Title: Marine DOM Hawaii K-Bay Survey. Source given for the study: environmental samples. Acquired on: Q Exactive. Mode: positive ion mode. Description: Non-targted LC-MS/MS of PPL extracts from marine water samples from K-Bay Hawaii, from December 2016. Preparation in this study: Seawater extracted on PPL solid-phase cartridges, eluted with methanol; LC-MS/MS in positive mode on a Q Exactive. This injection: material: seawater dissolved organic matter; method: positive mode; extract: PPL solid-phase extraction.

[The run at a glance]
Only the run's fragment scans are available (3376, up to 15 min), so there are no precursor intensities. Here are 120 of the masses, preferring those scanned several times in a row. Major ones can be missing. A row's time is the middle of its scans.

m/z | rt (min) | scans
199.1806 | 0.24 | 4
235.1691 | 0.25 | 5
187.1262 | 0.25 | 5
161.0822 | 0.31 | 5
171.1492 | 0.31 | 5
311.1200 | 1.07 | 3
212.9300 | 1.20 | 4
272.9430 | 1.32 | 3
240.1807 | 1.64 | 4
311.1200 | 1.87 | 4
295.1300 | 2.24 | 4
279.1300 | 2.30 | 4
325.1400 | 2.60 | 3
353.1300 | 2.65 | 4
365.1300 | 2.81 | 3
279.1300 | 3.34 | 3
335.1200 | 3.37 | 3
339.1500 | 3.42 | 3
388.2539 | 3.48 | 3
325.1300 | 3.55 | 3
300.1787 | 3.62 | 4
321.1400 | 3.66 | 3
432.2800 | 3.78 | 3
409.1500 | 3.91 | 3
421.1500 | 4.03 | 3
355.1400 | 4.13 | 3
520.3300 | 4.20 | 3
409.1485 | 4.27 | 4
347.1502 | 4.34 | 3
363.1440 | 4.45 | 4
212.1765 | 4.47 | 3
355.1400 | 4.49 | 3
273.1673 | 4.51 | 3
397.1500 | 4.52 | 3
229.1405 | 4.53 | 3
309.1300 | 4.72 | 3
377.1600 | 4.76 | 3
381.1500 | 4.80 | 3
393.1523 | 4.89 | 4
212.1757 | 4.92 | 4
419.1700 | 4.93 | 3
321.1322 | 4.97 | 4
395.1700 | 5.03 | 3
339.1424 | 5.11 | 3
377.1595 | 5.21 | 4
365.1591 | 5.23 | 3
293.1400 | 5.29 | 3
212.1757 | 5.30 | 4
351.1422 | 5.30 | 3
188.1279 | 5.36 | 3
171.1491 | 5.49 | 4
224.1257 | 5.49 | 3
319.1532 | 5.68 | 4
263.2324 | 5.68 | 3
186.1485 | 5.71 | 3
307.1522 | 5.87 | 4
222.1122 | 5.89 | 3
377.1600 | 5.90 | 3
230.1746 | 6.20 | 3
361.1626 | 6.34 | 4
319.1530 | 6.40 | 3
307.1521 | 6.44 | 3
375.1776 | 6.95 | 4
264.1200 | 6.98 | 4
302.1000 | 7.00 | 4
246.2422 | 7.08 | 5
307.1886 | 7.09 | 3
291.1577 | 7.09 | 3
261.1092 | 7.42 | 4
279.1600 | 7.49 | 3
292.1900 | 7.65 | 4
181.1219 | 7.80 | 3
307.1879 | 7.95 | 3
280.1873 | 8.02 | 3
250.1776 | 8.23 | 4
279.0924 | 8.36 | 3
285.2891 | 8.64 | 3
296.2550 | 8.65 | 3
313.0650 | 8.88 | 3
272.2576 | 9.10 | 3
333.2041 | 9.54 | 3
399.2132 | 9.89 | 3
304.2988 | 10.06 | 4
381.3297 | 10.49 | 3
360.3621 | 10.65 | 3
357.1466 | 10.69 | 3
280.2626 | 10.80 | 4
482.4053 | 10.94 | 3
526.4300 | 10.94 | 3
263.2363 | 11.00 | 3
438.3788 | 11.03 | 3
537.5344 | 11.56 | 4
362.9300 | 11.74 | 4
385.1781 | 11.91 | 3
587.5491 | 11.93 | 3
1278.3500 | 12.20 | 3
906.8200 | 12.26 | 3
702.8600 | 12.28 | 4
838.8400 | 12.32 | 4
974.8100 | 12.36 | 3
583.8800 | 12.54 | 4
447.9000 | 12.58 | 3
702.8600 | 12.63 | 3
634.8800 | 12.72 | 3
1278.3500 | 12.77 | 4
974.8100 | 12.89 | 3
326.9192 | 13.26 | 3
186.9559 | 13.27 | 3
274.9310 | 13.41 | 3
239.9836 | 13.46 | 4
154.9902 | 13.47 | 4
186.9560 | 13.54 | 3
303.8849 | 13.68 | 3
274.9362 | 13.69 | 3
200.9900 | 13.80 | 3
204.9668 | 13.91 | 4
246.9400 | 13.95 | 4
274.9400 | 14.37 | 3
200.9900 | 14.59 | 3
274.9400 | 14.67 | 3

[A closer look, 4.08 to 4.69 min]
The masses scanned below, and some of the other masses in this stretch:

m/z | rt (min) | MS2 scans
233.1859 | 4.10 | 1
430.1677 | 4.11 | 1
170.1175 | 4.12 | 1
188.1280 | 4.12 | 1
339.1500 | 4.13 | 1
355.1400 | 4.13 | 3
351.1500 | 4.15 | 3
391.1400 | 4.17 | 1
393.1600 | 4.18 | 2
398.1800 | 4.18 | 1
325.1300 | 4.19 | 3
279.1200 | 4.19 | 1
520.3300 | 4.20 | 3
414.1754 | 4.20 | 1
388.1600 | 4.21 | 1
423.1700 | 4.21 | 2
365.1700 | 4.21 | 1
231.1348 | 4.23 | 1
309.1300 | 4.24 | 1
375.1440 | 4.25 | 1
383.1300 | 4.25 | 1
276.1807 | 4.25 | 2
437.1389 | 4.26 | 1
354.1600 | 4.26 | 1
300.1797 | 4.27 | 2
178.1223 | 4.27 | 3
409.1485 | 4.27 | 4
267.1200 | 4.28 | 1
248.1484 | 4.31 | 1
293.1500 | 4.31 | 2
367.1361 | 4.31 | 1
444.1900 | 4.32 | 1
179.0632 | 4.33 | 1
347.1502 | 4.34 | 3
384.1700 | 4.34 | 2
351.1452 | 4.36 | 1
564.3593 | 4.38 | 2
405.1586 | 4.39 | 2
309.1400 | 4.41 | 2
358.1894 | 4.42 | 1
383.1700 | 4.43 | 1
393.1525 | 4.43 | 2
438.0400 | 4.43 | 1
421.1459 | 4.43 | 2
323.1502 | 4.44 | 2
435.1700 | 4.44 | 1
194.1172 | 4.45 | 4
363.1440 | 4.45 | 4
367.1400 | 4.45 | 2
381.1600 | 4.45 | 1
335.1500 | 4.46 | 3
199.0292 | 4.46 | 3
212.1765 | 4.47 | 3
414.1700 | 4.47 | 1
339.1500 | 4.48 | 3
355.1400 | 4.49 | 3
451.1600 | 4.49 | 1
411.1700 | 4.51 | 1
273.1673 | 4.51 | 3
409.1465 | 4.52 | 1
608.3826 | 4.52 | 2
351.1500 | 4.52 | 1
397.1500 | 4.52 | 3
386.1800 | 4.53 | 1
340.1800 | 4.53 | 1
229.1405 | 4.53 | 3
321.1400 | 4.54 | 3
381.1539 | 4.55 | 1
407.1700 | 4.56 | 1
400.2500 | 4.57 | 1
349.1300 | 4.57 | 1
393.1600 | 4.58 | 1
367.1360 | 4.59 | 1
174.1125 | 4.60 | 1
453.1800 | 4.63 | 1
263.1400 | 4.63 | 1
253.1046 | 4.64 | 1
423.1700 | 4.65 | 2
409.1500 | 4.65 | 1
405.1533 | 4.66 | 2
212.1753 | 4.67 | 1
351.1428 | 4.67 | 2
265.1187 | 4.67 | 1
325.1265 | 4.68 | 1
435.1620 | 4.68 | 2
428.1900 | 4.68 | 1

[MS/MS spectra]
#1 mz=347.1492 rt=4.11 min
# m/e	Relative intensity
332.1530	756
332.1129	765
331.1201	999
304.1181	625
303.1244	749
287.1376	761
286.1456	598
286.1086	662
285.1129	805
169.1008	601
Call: Low-mass fragments fit 169.1008 C13H13+. Formula: undetermined. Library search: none.

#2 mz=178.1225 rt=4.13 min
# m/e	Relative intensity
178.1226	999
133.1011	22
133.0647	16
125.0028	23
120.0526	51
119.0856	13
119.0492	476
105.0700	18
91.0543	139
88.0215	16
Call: Ion formula C11H16NO+; adduct and structure open.
Peak assignments:
- m/z 91.0543 C7H7+ (loss of C4H9NO)
- m/z 119.0492 C8H7O+ (loss of C3H9N)
- m/z 133.1011 C10H13+ (loss of CH3NO)
- m/z 178.1226 precursor

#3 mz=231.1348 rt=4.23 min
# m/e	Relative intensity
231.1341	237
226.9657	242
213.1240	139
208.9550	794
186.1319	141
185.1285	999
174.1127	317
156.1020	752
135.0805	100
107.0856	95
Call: Likely formula C10H18N2O4 ([M+H]+, ion C10H19N2O4+).
Peak assignments:
- m/z 107.0856 C8H11+
- m/z 135.0805 C9H11O+
- m/z 156.1020 C8H14NO2+ (loss of C2H5NO2)
- m/z 174.1127 C8H16NO3+ (loss of C2H3NO)
- m/z 185.1285 C9H17N2O2+ (loss of CH2O2)
- m/z 213.1240 C10H17N2O3+ (loss of H2O)
- m/z 231.1341 precursor

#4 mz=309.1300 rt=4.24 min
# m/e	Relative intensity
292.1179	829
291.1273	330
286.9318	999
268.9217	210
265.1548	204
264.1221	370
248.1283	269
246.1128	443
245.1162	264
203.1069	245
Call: Tentative composition C16H21O6+. Some main peaks are unassigned, so the spectrum may be mixed.

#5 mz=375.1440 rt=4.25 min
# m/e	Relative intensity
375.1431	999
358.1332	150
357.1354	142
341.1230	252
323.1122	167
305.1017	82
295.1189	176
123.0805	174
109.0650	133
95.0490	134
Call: Tentative composition C20H23O7+.
Peak assignments:
- m/z 95.0490 C6H7O+
- m/z 109.0650 C7H9O+
- m/z 123.0805 C8H11O+
- m/z 295.1189 C15H19O6+ (loss of C5H4O)
- m/z 305.1017 C16H17O6+ (loss of C4H6O)
- m/z 323.1122 C16H19O7+ (loss of C4H4)
- m/z 375.1431 precursor

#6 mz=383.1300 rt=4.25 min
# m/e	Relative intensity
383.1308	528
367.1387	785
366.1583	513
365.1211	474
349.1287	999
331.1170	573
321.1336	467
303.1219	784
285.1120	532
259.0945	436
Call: Reads as metal adduct ion.

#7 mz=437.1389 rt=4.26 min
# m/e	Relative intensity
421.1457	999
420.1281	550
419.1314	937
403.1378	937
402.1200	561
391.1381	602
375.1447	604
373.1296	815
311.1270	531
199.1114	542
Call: Formula: undetermined. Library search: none.

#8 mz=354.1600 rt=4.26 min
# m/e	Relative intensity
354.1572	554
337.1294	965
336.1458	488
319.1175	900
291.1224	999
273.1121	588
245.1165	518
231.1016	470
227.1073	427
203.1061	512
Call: Reads as calcium adduct ion (CaC11H30N4O4S+).

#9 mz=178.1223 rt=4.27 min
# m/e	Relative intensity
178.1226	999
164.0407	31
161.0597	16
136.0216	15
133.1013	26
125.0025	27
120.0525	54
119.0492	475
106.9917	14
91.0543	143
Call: Ion formula C11H16NO+; adduct and structure open.
Peak assignments:
- m/z 91.0543 C7H7+ (loss of C4H9NO)
- m/z 119.0492 C8H7O+ (loss of C3H9N)
- m/z 133.1013 C10H13+ (loss of CH3NO)
- m/z 178.1226 precursor

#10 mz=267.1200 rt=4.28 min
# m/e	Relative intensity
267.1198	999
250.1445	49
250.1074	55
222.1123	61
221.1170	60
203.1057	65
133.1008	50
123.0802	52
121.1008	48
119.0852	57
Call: Tentative composition C12H20NaO5+. This ion alone may not settle the call.
Peak assignments:
- m/z 119.0852 C9H11+
- m/z 121.1008 C9H13+
- m/z 123.0802 C8H11O+
- m/z 133.1008 C10H13+
- m/z 267.1198 precursor

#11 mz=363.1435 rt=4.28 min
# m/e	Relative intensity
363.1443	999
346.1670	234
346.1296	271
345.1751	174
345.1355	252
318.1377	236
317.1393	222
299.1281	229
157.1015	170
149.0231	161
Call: Likely formula C19H22O7 ([M+H]+, ion C19H23O7+).
Peak assignments:
- m/z 149.0231 C8H5O3+
- m/z 157.1015 C12H13+
- m/z 299.1281 C18H19O4+ (loss of CH2O2 + H2O)
- m/z 317.1393 C18H21O5+ (loss of CH2O2)
- m/z 363.1443 precursor
Possible structures for C19H22O7 [M+H]+ (probability):
- 0.15 Shinjulactone B, CC1=CC(=O)OC1C1(C)CC2OC(=O)CC3C(C)C(=O)C(O)=C1C23CO
- 0.03 Diosbulbin C, CC12CC(c3ccoc3)OC13CC(OC3=O)C1C(C(=O)O)CC(O)CC12
- 0.82 something else

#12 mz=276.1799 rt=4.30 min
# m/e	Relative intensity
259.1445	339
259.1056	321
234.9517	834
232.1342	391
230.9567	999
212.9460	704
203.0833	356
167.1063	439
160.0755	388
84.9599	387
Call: Formula: undetermined. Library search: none.

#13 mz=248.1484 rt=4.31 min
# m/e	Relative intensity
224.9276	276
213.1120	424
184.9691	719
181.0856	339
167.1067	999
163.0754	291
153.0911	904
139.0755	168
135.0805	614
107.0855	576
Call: Likely formula C11H18O5 ([M+NH4]+, ion C11H22NO5+).
Peak assignments:
- m/z 107.0855 C8H11+
- m/z 135.0805 C9H11O+
- m/z 139.0755 C8H11O2+
- m/z 153.0911 C9H13O2+
- m/z 163.0754 C10H11O2+
- m/z 167.1067 C10H15O2+
- m/z 181.0856 C10H13O3+
- m/z 213.1120 C11H17O4+ (loss of H2O + NH3)

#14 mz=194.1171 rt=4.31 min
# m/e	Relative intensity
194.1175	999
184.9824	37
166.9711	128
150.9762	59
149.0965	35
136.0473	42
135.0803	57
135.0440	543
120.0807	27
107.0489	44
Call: Ion formula C11H16NO2+; adduct and structure open.
Peak assignments:
- m/z 107.0489 C7H7O+ (loss of C4H9NO)
- m/z 120.0807 C8H10N+ (loss of C3H6O2)
- m/z 135.0440 C8H7O2+ (loss of C3H9N)
- m/z 135.0803 C9H11O+ (loss of C2H5NO)
- m/z 149.0965 C10H13O+ (loss of CH3NO)
- m/z 194.1175 precursor

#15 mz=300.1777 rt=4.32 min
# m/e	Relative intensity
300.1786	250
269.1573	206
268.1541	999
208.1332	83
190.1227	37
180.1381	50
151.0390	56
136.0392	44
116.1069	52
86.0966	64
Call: Low-mass fragments fit 116.1069 C6H14NO+, 86.0966 C5H12N+. Formula: undetermined. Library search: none.

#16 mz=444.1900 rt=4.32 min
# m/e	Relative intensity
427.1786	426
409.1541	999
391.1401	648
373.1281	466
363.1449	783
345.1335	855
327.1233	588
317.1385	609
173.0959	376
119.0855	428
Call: Mass differences fit H2O + NH3 to 409.1541. Low-mass fragments fit 119.0855 C9H11+. Formula: undetermined. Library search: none.

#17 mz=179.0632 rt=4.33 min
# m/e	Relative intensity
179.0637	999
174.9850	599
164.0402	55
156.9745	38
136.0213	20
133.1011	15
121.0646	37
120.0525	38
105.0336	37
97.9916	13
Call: Ion formula C9H11N2S+; adduct and structure open. This scan alone may not settle the call.

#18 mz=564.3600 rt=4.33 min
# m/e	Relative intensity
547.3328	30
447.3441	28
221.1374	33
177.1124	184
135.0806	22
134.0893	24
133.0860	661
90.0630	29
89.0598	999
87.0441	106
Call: Level 3: C24H50O13 | [M+NH4]+ | dodecaethylene glycol or isomer | OCCOCCOCCOCCOCCOCCOCCOCCOCCOCCOCCOCCO.
Peak assignments:
- m/z 87.0441 C4H7O2+
- m/z 89.0598 C4H9O2+
- m/z 133.0860 C6H13O3+
- m/z 177.1124 C8H17O4+
- m/z 547.3328 C24H51O13+ (loss of NH3)

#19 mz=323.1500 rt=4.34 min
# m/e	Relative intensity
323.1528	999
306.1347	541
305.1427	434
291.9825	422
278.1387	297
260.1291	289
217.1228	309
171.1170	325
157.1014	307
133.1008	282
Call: Reads as calcium adduct ion (CaC14H28O4Na+).

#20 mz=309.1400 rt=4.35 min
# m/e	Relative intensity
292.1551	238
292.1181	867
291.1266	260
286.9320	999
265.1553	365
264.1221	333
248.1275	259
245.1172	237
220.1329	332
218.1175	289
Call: Formula: undetermined. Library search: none.

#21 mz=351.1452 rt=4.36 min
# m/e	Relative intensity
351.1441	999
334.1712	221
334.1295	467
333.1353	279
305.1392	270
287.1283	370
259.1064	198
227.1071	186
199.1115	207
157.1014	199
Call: Likely formula C18H22O7 ([M+H]+, ion C18H23O7+).
Peak assignments:
- m/z 157.1014 C12H13+
- m/z 199.1115 C14H15O+
- m/z 227.1071 C15H15O2+
- m/z 287.1283 C17H19O4+ (loss of CH2O2 + H2O)
- m/z 305.1392 C17H21O5+ (loss of CH2O2)
- m/z 351.1441 precursor

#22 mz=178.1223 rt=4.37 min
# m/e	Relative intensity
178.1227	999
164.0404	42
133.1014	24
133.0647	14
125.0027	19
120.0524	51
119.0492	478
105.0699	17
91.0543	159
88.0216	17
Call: Ion formula C11H16NO+; adduct and structure open.
Peak assignments:
- m/z 91.0543 C7H7+ (loss of C4H9NO)
- m/z 119.0492 C8H7O+ (loss of C3H9N)
- m/z 133.1014 C10H13+ (loss of CH3NO)
- m/z 178.1227 precursor

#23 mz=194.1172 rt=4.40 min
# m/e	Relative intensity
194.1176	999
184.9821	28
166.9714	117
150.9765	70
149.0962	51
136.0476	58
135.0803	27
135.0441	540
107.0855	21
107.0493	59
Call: Ion formula C11H16NO2+; adduct and structure open.
Peak assignments:
- m/z 107.0493 C7H7O+ (loss of C4H9NO)
- m/z 135.0441 C8H7O2+ (loss of C3H9N)
- m/z 135.0803 C9H11O+ (loss of C2H5NO)
- m/z 149.0962 C10H13O+ (loss of CH3NO)
- m/z 194.1176 precursor

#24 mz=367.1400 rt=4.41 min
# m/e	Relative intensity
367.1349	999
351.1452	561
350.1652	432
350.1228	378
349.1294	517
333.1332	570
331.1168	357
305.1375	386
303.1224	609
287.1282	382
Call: Reads as metal adduct ion.

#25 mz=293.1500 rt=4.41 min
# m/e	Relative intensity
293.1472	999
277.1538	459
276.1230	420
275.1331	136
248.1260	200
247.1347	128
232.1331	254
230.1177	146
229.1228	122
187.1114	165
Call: Mass differences fit NH3 to 276.1230. Ranked ion formulas (unconfirmed): C15H21N2O4+, score 0.61. Assuming C15H21N2O4+: peaks explained: 276.1230 C15H18NO4+, 232.1331 C14H18NO2+, 230.1177 C14H16NO2+, 187.1114 C13H15O+. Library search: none.

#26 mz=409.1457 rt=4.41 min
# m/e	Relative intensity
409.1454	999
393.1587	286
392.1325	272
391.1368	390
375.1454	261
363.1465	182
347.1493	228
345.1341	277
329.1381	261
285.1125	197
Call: Mass differences fit H2O to 391.1368. Formula: undetermined. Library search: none.

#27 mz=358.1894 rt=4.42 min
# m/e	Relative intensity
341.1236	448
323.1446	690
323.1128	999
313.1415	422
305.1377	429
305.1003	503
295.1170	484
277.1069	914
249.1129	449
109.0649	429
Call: Low-mass fragments fit 109.0649 C7H9O+. Formula: undetermined. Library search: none.

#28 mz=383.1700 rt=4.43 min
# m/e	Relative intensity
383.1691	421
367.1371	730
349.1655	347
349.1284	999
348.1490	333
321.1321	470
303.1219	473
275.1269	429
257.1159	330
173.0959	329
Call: Likely formula C19H26O8 ([M+H]+, ion C19H27O8+).
Peak assignments:
- m/z 173.0959 C12H13O+
- m/z 275.1269 C16H19O4+
- m/z 303.1219 C17H19O5+
- m/z 321.1321 C17H21O6+ (loss of C2H6O2)
- m/z 349.1284 C18H21O7+
- m/z 383.1691 precursor

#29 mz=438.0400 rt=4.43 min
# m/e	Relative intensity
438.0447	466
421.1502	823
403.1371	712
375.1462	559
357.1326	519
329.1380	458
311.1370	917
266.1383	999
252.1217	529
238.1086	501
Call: Formula: undetermined. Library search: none.

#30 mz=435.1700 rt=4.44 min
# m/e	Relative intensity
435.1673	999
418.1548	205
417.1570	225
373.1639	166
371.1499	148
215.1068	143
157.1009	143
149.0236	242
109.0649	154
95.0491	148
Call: Low-mass fragments fit 157.1009 C12H13+, 109.0649 C7H9O+, 95.0491 C6H7O+. Formula: undetermined. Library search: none.

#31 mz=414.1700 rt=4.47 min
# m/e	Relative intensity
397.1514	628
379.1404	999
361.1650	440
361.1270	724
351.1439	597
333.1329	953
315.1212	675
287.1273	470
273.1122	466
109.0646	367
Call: Reads as metal adduct ion.

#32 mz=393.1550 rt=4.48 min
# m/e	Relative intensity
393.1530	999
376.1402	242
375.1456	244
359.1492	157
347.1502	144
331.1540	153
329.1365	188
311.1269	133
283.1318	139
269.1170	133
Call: Reads as metal adduct ion.

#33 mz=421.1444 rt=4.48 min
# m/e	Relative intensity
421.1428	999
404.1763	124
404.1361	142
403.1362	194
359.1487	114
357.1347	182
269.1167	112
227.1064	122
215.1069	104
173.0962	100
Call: Formula: undetermined. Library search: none.

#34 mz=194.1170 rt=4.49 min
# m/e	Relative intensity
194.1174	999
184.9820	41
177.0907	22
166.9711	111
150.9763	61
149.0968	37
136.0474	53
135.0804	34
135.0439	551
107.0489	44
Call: Ion formula C11H16NO2+; adduct and structure open.
Peak assignments:
- m/z 107.0489 C7H7O+ (loss of C4H9NO)
- m/z 135.0439 C8H7O2+ (loss of C3H9N)
- m/z 135.0804 C9H11O+ (loss of C2H5NO)
- m/z 149.0968 C10H13O+ (loss of CH3NO)
- m/z 177.0907 C11H13O2+ (loss of NH3)
- m/z 194.1174 precursor

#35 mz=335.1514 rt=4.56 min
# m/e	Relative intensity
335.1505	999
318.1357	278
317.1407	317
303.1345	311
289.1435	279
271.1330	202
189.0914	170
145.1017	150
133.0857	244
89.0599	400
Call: Mass differences fit H2O to 317.1407. Low-mass fragments fit 145.1017 C11H13+, 89.0599 C4H9O2+. Formula: undetermined. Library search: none.

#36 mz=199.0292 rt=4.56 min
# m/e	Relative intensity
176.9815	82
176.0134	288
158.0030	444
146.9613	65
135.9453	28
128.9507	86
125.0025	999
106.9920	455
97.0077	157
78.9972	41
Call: Reads as inorganic or metal-containing ion. This scan alone may not settle the call.

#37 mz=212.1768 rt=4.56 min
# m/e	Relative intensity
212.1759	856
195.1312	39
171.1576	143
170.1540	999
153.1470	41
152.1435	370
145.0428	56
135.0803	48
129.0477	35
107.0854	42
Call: Low-mass fragments fit 170.1540 C10H20NO+, 152.1435 C10H18N+. Formula: undetermined. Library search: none.

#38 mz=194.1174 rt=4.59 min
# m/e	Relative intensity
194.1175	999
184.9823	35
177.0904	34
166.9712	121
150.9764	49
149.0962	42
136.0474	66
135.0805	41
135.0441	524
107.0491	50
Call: Ion formula C11H16NO2+; adduct and structure open.
Peak assignments:
- m/z 107.0491 C7H7O+ (loss of C4H9NO)
- m/z 135.0441 C8H7O2+ (loss of C3H9N)
- m/z 135.0805 C9H11O+ (loss of C2H5NO)
- m/z 149.0962 C10H13O+ (loss of CH3NO)
- m/z 177.0904 C11H13O2+ (loss of NH3)
- m/z 194.1175 precursor

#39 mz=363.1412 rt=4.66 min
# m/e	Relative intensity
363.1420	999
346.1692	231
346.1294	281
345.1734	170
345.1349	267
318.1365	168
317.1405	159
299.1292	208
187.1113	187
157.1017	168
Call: Tentative composition C17H24NaO7+.
Peak assignments:
- m/z 157.1017 C12H13+
- m/z 187.1113 C13H15O+
- m/z 363.1420 precursor

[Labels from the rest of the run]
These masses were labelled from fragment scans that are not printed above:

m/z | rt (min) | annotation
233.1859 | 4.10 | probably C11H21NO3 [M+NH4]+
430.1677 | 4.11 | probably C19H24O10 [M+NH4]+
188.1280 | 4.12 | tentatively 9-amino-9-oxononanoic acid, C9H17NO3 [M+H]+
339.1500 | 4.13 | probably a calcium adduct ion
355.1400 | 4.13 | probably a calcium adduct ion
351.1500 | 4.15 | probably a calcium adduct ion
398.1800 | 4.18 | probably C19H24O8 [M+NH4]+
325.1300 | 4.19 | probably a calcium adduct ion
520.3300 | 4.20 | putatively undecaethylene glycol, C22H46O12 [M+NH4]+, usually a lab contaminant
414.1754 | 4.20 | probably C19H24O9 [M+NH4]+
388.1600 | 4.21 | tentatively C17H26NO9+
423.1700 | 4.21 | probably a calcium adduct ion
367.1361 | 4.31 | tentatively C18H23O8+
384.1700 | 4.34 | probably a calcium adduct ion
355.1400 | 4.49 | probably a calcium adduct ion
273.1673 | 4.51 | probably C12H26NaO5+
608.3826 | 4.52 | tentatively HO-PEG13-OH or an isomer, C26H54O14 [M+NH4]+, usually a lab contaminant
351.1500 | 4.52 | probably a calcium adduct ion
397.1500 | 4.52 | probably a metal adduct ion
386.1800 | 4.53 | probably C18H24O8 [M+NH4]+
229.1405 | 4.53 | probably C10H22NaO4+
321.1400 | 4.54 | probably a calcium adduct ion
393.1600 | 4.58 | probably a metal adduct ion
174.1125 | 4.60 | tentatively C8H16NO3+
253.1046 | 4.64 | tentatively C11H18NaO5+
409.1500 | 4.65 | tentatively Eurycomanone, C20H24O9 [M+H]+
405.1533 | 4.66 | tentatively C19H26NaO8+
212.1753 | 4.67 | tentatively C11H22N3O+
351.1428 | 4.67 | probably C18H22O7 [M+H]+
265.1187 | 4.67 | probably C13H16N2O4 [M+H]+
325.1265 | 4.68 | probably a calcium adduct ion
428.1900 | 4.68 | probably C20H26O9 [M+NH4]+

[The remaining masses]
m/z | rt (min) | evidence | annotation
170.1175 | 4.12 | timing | probably [M+H-H2O]+ of the molecule that gives 188.1280 (tentatively 9-amino-9-oxononanoic acid)
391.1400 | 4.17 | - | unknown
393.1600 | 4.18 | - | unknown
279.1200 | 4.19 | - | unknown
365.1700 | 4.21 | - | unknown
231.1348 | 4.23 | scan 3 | probably C10H18N2O4 [M+H]+
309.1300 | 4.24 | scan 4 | tentatively C16H21O6+ (the spectrum may be mixed)
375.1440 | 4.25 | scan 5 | tentatively C20H23O7+
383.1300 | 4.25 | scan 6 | probably a metal adduct ion
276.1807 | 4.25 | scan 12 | unknown
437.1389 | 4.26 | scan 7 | unknown
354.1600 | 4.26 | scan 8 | probably a calcium adduct ion
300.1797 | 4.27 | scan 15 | unknown
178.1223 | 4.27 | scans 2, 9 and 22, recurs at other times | C11H16NO+ (perhaps background, or a peak's tail)
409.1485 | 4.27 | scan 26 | unknown
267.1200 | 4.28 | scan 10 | tentatively C12H20NaO5+
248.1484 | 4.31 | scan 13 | probably C11H18O5 [M+NH4]+
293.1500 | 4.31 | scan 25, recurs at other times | unknown (perhaps background, or a peak's tail)
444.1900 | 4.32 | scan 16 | unknown
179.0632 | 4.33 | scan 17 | probably C9H11N2S+
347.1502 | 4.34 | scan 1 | unknown
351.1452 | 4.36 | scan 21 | probably C18H22O7 [M+H]+
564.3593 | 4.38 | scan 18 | tentatively dodecaethylene glycol or an isomer, C24H50O13 [M+NH4]+, usually a lab contaminant
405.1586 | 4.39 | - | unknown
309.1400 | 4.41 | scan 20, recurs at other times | unknown (perhaps background, or a peak's tail)
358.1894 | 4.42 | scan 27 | unknown
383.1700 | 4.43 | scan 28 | probably C19H26O8 [M+H]+
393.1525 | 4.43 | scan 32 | probably a metal adduct ion
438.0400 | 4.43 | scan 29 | unknown
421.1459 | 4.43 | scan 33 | unknown
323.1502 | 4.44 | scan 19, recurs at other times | probably a calcium adduct ion (perhaps background, or a peak's tail)
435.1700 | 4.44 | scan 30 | unknown
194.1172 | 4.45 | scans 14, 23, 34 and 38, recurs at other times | C11H16NO2+ (perhaps background, or a peak's tail)
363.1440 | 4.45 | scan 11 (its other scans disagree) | probably C19H22O7 [M+H]+
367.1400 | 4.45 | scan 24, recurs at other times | probably a metal adduct ion (perhaps background, or a peak's tail)
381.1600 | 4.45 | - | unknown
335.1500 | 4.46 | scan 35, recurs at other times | unknown (perhaps background, or a peak's tail)
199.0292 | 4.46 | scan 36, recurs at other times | probably an inorganic or metal-containing ion (perhaps background, or a peak's tail)
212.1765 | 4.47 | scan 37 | unknown
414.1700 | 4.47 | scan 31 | probably a metal adduct ion
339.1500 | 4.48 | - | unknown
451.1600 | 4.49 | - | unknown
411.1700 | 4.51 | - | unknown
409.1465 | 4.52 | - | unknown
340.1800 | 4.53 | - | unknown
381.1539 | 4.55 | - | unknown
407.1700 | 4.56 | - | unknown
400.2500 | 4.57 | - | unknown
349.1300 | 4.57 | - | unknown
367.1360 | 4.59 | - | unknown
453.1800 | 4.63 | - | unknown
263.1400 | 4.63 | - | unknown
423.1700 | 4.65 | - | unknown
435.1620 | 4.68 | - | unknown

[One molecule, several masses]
- At 4.12 min, 2 masses probably come from one molecule, tentatively 9-amino-9-oxononanoic acid (C9H17NO3): 188.1280 [M+H]+ and 170.1175 [M+H-H2O]+.